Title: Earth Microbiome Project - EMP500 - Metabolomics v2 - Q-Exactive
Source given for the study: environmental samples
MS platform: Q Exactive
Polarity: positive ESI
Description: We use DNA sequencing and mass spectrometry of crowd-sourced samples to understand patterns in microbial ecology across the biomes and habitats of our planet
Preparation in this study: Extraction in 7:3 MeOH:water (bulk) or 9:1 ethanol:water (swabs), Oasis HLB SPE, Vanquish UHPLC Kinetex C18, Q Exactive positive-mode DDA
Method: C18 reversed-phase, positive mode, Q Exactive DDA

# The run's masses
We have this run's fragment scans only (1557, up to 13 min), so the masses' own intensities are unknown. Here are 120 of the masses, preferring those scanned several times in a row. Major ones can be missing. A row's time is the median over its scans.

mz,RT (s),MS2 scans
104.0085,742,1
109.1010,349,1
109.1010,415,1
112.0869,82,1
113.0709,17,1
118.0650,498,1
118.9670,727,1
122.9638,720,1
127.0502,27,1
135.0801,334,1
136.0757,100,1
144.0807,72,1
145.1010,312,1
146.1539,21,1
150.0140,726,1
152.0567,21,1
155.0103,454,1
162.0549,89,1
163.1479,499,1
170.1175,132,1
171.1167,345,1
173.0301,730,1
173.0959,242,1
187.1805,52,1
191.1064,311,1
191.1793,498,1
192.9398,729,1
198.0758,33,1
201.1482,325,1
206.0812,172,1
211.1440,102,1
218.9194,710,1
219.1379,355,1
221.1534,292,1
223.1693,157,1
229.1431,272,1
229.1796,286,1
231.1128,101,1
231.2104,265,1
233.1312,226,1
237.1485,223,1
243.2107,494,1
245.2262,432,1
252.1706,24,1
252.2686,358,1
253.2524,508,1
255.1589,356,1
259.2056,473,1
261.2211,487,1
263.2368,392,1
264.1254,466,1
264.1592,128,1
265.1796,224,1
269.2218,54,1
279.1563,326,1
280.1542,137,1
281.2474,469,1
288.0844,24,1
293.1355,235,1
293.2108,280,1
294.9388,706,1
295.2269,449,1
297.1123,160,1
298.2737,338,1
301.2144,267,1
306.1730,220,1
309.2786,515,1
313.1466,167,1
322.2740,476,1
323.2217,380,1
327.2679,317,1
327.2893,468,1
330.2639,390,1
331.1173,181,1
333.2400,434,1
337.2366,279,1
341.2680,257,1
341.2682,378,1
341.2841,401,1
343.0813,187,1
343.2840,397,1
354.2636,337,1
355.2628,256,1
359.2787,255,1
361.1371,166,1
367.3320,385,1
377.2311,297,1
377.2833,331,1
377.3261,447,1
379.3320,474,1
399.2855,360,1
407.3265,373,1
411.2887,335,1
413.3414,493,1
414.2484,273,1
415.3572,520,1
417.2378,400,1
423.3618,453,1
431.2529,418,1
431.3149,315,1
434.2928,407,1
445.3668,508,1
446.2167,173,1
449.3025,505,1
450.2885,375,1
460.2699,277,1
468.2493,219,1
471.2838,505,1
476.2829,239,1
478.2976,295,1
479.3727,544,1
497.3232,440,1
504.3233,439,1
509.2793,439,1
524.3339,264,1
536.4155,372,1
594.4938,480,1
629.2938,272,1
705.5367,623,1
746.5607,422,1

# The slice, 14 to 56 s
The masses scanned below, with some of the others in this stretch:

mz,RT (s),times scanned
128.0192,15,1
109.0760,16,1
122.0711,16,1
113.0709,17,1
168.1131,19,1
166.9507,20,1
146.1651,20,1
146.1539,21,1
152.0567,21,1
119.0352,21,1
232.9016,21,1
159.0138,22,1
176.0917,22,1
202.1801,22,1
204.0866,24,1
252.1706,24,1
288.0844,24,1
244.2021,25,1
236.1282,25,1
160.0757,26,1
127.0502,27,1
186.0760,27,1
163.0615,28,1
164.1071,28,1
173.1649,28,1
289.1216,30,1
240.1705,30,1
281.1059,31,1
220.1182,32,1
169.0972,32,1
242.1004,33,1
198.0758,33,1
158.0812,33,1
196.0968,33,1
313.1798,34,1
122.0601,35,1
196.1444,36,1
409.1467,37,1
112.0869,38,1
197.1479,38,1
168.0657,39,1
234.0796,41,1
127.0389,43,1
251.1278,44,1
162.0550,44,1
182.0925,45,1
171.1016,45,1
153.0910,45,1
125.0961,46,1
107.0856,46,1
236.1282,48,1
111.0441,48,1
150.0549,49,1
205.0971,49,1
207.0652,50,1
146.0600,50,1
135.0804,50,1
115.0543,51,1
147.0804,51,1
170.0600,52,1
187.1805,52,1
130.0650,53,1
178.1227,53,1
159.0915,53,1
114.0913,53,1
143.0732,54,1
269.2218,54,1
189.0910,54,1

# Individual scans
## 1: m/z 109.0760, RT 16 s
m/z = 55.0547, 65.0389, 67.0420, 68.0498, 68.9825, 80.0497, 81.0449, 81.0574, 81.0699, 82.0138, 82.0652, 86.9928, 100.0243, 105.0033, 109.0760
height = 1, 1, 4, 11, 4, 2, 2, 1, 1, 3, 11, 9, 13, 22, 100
Mass differences fit HCN to 82.0652, C2H4 to 81.0449. Fragments: 82.0652 C5H8N+, 81.0449 C4H5N2+, 80.0497 C5H6N+, 68.0498 C4H6N+. Best ion formula, uncertain: C6H9N2+.

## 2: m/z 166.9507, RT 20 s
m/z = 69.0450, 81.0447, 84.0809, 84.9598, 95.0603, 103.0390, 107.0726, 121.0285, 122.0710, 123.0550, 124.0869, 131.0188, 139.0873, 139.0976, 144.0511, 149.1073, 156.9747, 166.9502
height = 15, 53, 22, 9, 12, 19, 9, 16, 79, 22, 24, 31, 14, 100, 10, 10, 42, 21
Unknown.

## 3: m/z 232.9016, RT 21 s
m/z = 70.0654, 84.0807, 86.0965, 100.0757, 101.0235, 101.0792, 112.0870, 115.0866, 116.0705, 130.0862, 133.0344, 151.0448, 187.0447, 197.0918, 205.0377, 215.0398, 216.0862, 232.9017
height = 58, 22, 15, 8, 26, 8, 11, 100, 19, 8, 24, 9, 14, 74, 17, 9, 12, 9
No confident match or formula.

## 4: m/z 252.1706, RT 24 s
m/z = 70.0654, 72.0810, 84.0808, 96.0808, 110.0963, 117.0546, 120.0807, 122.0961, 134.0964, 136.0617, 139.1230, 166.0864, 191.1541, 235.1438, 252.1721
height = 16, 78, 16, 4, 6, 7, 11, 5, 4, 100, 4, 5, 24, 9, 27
Best ion formula, uncertain: C13H22N3O2+. This ion alone may not settle the call. (p = 0.82)

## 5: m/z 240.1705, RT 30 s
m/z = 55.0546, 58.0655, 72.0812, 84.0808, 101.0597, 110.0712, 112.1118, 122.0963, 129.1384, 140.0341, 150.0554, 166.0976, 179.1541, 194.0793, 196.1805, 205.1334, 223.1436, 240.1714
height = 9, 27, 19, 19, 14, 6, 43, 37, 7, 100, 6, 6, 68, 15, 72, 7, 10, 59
Mass differences fit NH3 to 223.1436, CO2 to 196.1805. Ion formula C12H22N3O2+; adduct and structure open. (p = 0.92)

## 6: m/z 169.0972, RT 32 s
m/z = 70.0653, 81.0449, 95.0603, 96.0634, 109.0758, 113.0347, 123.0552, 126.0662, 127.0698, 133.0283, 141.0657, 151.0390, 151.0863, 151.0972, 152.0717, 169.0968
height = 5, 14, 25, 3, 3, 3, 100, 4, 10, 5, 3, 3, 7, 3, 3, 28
Mass differences fit C2H6O to 123.0552. Assigned product ions: 123.0552 C6H7N2O+, 95.0603 C5H7N2+, 81.0449 C4H5N2+. [M+H]+ of C8H12N2O2; best candidate, uncertain: ethyl 3-(1H-imidazol-4-yl)propanoate, CCOC(=O)CCc1c[nH]cn1. (p = 0.67).
Structure candidates for C8H12N2O2 [M+H]+, most likely first: 0.67 ethyl 3-(1H-imidazol-4-yl)propanoate, CCOC(=O)CCc1c[nH]cn1; 0.33 something else

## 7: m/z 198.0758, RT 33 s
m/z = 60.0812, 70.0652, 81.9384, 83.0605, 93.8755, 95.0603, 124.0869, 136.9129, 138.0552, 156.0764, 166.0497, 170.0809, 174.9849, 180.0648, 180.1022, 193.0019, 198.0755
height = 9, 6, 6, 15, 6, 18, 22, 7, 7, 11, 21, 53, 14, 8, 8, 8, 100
Mass differences fit H2O to 180.0648, CO to 170.0809, CH4O to 166.0497, C2H4O2 to 138.0552. Assigned product ions: 180.0648 C9H10NO3+, 170.0809 C8H12NO3+, 166.0497 C8H8NO3+, 138.0552 C7H8NO2+, 70.0652 C4H8N+. Best ion formula, uncertain: C9H12NO4+.

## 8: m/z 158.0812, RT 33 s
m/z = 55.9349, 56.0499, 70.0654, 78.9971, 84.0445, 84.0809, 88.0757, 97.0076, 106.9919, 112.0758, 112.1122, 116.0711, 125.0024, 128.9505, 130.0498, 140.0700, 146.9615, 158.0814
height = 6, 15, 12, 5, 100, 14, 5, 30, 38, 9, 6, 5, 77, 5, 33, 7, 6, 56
Assigned ions: 130.0498 C5H8NO3+, 84.0809 C5H10N+, 84.0445 C4H6NO+, 56.0499 C3H6N+. Ion formula C7H12NO3+; adduct and structure open. (p = 0.99)

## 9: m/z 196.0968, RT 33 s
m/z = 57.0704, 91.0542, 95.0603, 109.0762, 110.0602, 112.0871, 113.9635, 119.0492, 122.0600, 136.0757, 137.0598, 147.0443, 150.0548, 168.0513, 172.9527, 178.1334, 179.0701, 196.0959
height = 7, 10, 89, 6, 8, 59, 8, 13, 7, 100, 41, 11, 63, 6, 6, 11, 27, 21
Mass differences fit NH3 to 179.0701, C2H6O to 150.0548, C2H4O2 to 136.0757. Assigned ions: 150.0548 C8H8NO2+, 137.0598 C8H9O2+, 136.0757 C8H10NO+. Tentatively Tyrosine methyl ester, COC(=O)C(N)Cc1ccc(O)cc1 or a related isomer (C10H13NO3, [M+H]+). (p = 0.57).
Structure candidates for C10H13NO3 [M+H]+, most likely first: 0.45 Tyrosine methyl ester, COC(=O)C(N)Cc1ccc(O)cc1; 0.55 something else

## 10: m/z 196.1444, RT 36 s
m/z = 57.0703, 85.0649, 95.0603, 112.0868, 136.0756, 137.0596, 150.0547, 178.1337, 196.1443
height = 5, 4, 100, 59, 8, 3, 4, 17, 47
Assigned product ions: 178.1337 C10H16N3+, 136.0756 C8H10NO+, 112.0868 C5H10N3+, 95.0603 C5H7N2+, 57.0703 C4H9+. Ion C10H18N3O+, likely [M+H]+ of C10H17N3O; structure open. (p = 0.99)

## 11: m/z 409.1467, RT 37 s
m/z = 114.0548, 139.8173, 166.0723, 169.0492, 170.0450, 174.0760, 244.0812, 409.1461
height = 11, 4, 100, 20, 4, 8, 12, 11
Ranked ion formulas (unconfirmed): C16H21N6O7+ 0.54. If right, neutral C16H20N6O7, [M+H]+. Under C16H21N6O7+: assigned ions: 244.0812 C10H14NO6+, 174.0760 C7H12NO4+, 169.0492 C8H9O4+, 166.0723 C6H8N5O+, 114.0548 C5H8NO2+.

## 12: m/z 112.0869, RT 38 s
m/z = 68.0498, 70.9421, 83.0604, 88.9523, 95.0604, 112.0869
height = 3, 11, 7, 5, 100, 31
Fragment formulas: 95.0604 C5H7N2+, 83.0604 C4H7N2+. Ion formula C5H10N3+; adduct and structure open. (p = 1.00)

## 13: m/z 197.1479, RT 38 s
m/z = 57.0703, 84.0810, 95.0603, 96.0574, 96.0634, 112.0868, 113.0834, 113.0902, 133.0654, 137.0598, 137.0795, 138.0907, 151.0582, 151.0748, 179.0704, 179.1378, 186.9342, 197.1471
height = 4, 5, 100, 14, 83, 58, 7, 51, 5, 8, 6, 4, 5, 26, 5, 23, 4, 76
Mass differences fit H2O to 179.1378. Ion formula C10H18N3O+; adduct and structure open. What was isolated is the M+1 isotope of that ion.

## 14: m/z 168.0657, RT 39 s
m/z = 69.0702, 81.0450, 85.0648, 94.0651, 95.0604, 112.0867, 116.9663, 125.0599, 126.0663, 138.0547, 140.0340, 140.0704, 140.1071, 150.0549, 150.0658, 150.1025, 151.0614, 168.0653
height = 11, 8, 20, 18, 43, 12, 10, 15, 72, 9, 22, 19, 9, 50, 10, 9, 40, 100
Mass differences fit H2O to 150.0549, CO to 140.0704, C2H4 to 140.0340, C2H2O3 to 94.0651. Assigned ions: 150.0549 C8H8NO2+, 140.0340 C6H6NO3+. Ion C8H10NO3+, likely [M+H]+ of C8H9NO3; structure open.

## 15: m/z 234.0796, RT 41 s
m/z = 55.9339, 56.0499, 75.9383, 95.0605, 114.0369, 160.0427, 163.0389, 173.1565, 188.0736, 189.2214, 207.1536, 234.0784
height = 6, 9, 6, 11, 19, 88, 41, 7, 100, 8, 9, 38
Mass differences fit CH2O2 to 188.0736. Peaks explained: 188.0736 C8H14NO2S+, 160.0427 C6H10NO2S+. Ion C9H16NO4S+, likely [M+H]+ of C9H15NO4S; structure open. (p = 0.83) Class: Carboxylic acids and derivatives.

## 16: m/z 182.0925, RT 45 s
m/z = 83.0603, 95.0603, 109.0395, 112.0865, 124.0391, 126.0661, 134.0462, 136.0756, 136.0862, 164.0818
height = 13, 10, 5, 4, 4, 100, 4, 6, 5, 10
Peaks explained: 126.0661 C5H8N3O+, 83.0603 C4H7N2+. Ion C8H12N3O2+, likely [M+H]+ of C8H11N3O2; structure open. (p = 0.94)

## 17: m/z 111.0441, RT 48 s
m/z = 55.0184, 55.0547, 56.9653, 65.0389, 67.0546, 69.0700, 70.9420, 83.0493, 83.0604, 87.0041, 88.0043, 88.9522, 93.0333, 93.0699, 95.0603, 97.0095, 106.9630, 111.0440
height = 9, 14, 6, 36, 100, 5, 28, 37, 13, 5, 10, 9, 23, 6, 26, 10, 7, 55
Ion formula C6H7O2+; adduct and structure open. (p = 1.00)

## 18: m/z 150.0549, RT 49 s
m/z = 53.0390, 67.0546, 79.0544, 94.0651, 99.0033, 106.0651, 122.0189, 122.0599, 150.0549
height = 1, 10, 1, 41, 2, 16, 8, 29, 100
Assigned ions: 122.0599 C7H8NO+, 106.0651 C7H8N+, 94.0651 C6H8N+, 67.0546 C5H7+. Ion formula C8H8NO2+; adduct and structure open. (p = 1.00) Class: Pyridines and derivatives.

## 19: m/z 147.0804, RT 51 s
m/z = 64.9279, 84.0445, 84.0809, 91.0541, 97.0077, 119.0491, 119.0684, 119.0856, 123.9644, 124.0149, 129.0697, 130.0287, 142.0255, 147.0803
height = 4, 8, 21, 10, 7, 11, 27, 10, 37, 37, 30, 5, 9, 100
Mass differences fit H2O to 129.0697, CO to 119.0856, C2H4 to 119.0491. Fragments with one fitting formula: 129.0697 C10H9+, 119.0856 C9H11+, 91.0541 C7H7+, 84.0809 C5H10N+. Commonly read as 91.0541 (benzyl or tropylium), 84.0809 (lysine or pipecolate immonium), though other structures fit.

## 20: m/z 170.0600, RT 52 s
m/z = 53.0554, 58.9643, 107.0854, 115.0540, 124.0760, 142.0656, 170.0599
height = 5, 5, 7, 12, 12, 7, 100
Mass differences fit CO to 142.0656. Assigned ions: 142.0656 C10H8N+, 115.0540 C9H7+. Ion formula C11H8NO+; adduct and structure open.

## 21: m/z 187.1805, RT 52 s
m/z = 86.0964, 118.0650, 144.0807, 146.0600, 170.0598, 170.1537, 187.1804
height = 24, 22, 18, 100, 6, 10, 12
Best ion formula, uncertain: C10H23N2O+. A better scan would help confirm this. Some main peaks are unassigned, so the spectrum may be mixed.

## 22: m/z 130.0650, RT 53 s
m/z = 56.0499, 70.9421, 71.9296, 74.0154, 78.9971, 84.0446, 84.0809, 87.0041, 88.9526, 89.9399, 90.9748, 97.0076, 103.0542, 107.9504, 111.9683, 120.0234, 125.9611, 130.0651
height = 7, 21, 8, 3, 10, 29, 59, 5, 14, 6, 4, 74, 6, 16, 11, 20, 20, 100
Best ion formula, uncertain: C9H8N+. A better scan would help confirm this. Some main peaks are unassigned, so the spectrum may be mixed.

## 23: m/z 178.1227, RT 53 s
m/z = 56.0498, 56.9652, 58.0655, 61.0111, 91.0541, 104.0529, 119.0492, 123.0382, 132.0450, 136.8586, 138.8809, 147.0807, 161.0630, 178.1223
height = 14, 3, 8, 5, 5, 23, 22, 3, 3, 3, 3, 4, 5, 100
Mass differences fit CH5N to 147.0807, C3H9N to 119.0492. Fragment formulas: 119.0492 C8H7O+, 56.0498 C3H6N+. Best ion formula, uncertain: C11H16NO+. (p = 0.73)

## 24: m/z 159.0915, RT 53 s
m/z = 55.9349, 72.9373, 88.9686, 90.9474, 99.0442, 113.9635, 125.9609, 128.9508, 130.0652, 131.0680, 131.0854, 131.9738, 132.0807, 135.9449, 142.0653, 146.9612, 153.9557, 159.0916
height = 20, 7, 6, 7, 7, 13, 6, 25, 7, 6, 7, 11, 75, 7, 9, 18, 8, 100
Mass differences fit NH3 to 142.0653, HCN to 132.0807. Fragments: 142.0653 C10H8N+, 132.0807 C9H10N+, 130.0652 C9H8N+. Ion formula C10H11N2+; adduct and structure open.

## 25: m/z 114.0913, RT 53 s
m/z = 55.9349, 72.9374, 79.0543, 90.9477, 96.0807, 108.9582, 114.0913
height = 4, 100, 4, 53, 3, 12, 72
Best ion formula, uncertain: C6H12NO+. Some main peaks are unassigned, so the spectrum may be mixed.

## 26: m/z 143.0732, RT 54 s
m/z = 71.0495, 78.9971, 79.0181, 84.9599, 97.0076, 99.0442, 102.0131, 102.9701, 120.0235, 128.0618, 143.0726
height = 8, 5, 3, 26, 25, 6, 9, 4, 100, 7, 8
No annotation.

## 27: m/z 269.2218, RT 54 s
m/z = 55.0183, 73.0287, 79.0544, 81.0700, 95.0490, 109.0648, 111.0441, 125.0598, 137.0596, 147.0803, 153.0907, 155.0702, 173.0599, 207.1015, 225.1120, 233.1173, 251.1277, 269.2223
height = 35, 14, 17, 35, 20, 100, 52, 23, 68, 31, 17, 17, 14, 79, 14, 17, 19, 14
Fragments with one fitting formula: 125.0598 C7H9O2+, 111.0441 C6H7O2+, 109.0648 C7H9O+, 81.0700 C6H9+, 55.0183 C3H3O+.

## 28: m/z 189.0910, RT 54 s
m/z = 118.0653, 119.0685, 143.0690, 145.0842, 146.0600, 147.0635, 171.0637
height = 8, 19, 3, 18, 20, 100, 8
Reads as siloxane background ion. (p = 0.95)

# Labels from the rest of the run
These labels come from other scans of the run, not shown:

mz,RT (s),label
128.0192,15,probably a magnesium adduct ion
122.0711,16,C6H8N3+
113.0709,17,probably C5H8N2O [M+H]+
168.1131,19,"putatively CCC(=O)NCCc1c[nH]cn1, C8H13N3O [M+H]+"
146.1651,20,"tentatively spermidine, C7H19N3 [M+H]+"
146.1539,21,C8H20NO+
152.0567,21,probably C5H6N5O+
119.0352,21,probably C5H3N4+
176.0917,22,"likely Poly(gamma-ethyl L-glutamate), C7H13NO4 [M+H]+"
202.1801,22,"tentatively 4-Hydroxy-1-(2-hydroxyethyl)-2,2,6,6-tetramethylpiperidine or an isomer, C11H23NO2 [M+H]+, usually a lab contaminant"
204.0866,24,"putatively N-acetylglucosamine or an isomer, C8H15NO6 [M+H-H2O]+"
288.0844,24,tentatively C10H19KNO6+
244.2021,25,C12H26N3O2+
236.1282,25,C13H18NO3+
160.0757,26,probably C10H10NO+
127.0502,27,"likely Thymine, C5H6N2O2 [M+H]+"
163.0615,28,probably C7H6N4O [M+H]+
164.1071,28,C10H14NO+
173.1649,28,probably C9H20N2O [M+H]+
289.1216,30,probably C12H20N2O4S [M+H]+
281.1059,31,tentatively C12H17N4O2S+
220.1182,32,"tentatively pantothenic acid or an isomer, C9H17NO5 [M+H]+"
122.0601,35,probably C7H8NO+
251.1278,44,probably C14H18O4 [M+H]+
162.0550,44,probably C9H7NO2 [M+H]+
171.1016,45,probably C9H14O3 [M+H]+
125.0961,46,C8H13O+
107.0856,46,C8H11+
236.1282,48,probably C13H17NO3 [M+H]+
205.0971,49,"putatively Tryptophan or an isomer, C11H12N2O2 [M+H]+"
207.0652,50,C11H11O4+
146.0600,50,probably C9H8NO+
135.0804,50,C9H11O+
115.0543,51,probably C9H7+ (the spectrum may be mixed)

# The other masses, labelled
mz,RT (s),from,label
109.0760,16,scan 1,tentatively C6H9N2+
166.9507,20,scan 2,unassigned
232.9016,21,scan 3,unassigned
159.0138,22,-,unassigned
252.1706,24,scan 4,tentatively C13H22N3O2+
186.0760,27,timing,probably [M+H-2H2O]+ of the molecule that gives 204.0866 (putatively N-acetylglucosamine or an isomer)
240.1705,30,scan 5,C12H22N3O2+
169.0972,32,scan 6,"tentatively ethyl 3-(1H-imidazol-4-yl)propanoate, C8H12N2O2 [M+H]+"
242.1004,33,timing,probably [M+Na]+ of the molecule that gives 220.1182 (tentatively pantothenic acid or an isomer)
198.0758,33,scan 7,tentatively C9H12NO4+
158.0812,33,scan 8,C7H12NO3+
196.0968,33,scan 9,"tentatively Tyrosine methyl ester or an isomer, C10H13NO3 [M+H]+"
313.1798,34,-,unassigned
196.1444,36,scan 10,probably C10H17N3O [M+H]+
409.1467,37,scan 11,unassigned
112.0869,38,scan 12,C5H10N3+
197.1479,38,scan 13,perhaps an isotope peak of C10H18N3O+
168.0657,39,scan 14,probably C8H9NO3 [M+H]+
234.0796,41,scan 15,probably C9H15NO4S [M+H]+
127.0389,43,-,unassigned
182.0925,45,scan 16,probably C8H11N3O2 [M+H]+
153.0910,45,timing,probably [M+H-H2O]+ of the molecule that gives 171.1016 (C9H14O3)
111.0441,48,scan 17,C6H7O2+
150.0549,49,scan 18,C8H8NO2+
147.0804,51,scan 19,unassigned
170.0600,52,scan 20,probably C11H8NO+
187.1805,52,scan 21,tentatively C10H23N2O+ (the spectrum may be mixed)
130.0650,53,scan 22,tentatively C9H8N+ (the spectrum may be mixed)
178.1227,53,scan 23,tentatively C11H16NO+
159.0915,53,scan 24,probably C10H11N2+
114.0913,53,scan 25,tentatively C6H12NO+ (the spectrum may be mixed)
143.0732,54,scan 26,unassigned
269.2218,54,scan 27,unassigned
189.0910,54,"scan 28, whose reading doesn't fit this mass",unassigned

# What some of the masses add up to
- At 24 s, 2 masses probably come from one molecule, putatively N-acetylglucosamine or an isomer (C8H15NO6): 204.0866 [M+H-H2O]+ and 186.0760 [M+H-2H2O]+.
- At 32 s, 2 masses probably come from one molecule, tentatively pantothenic acid or an isomer (C9H17NO5): 220.1182 [M+H]+ and 242.1004 [M+Na]+.
- At 45 s, 2 masses probably come from one molecule, C9H14O3: 171.1016 [M+H]+ and 153.0910 [M+H-H2O]+.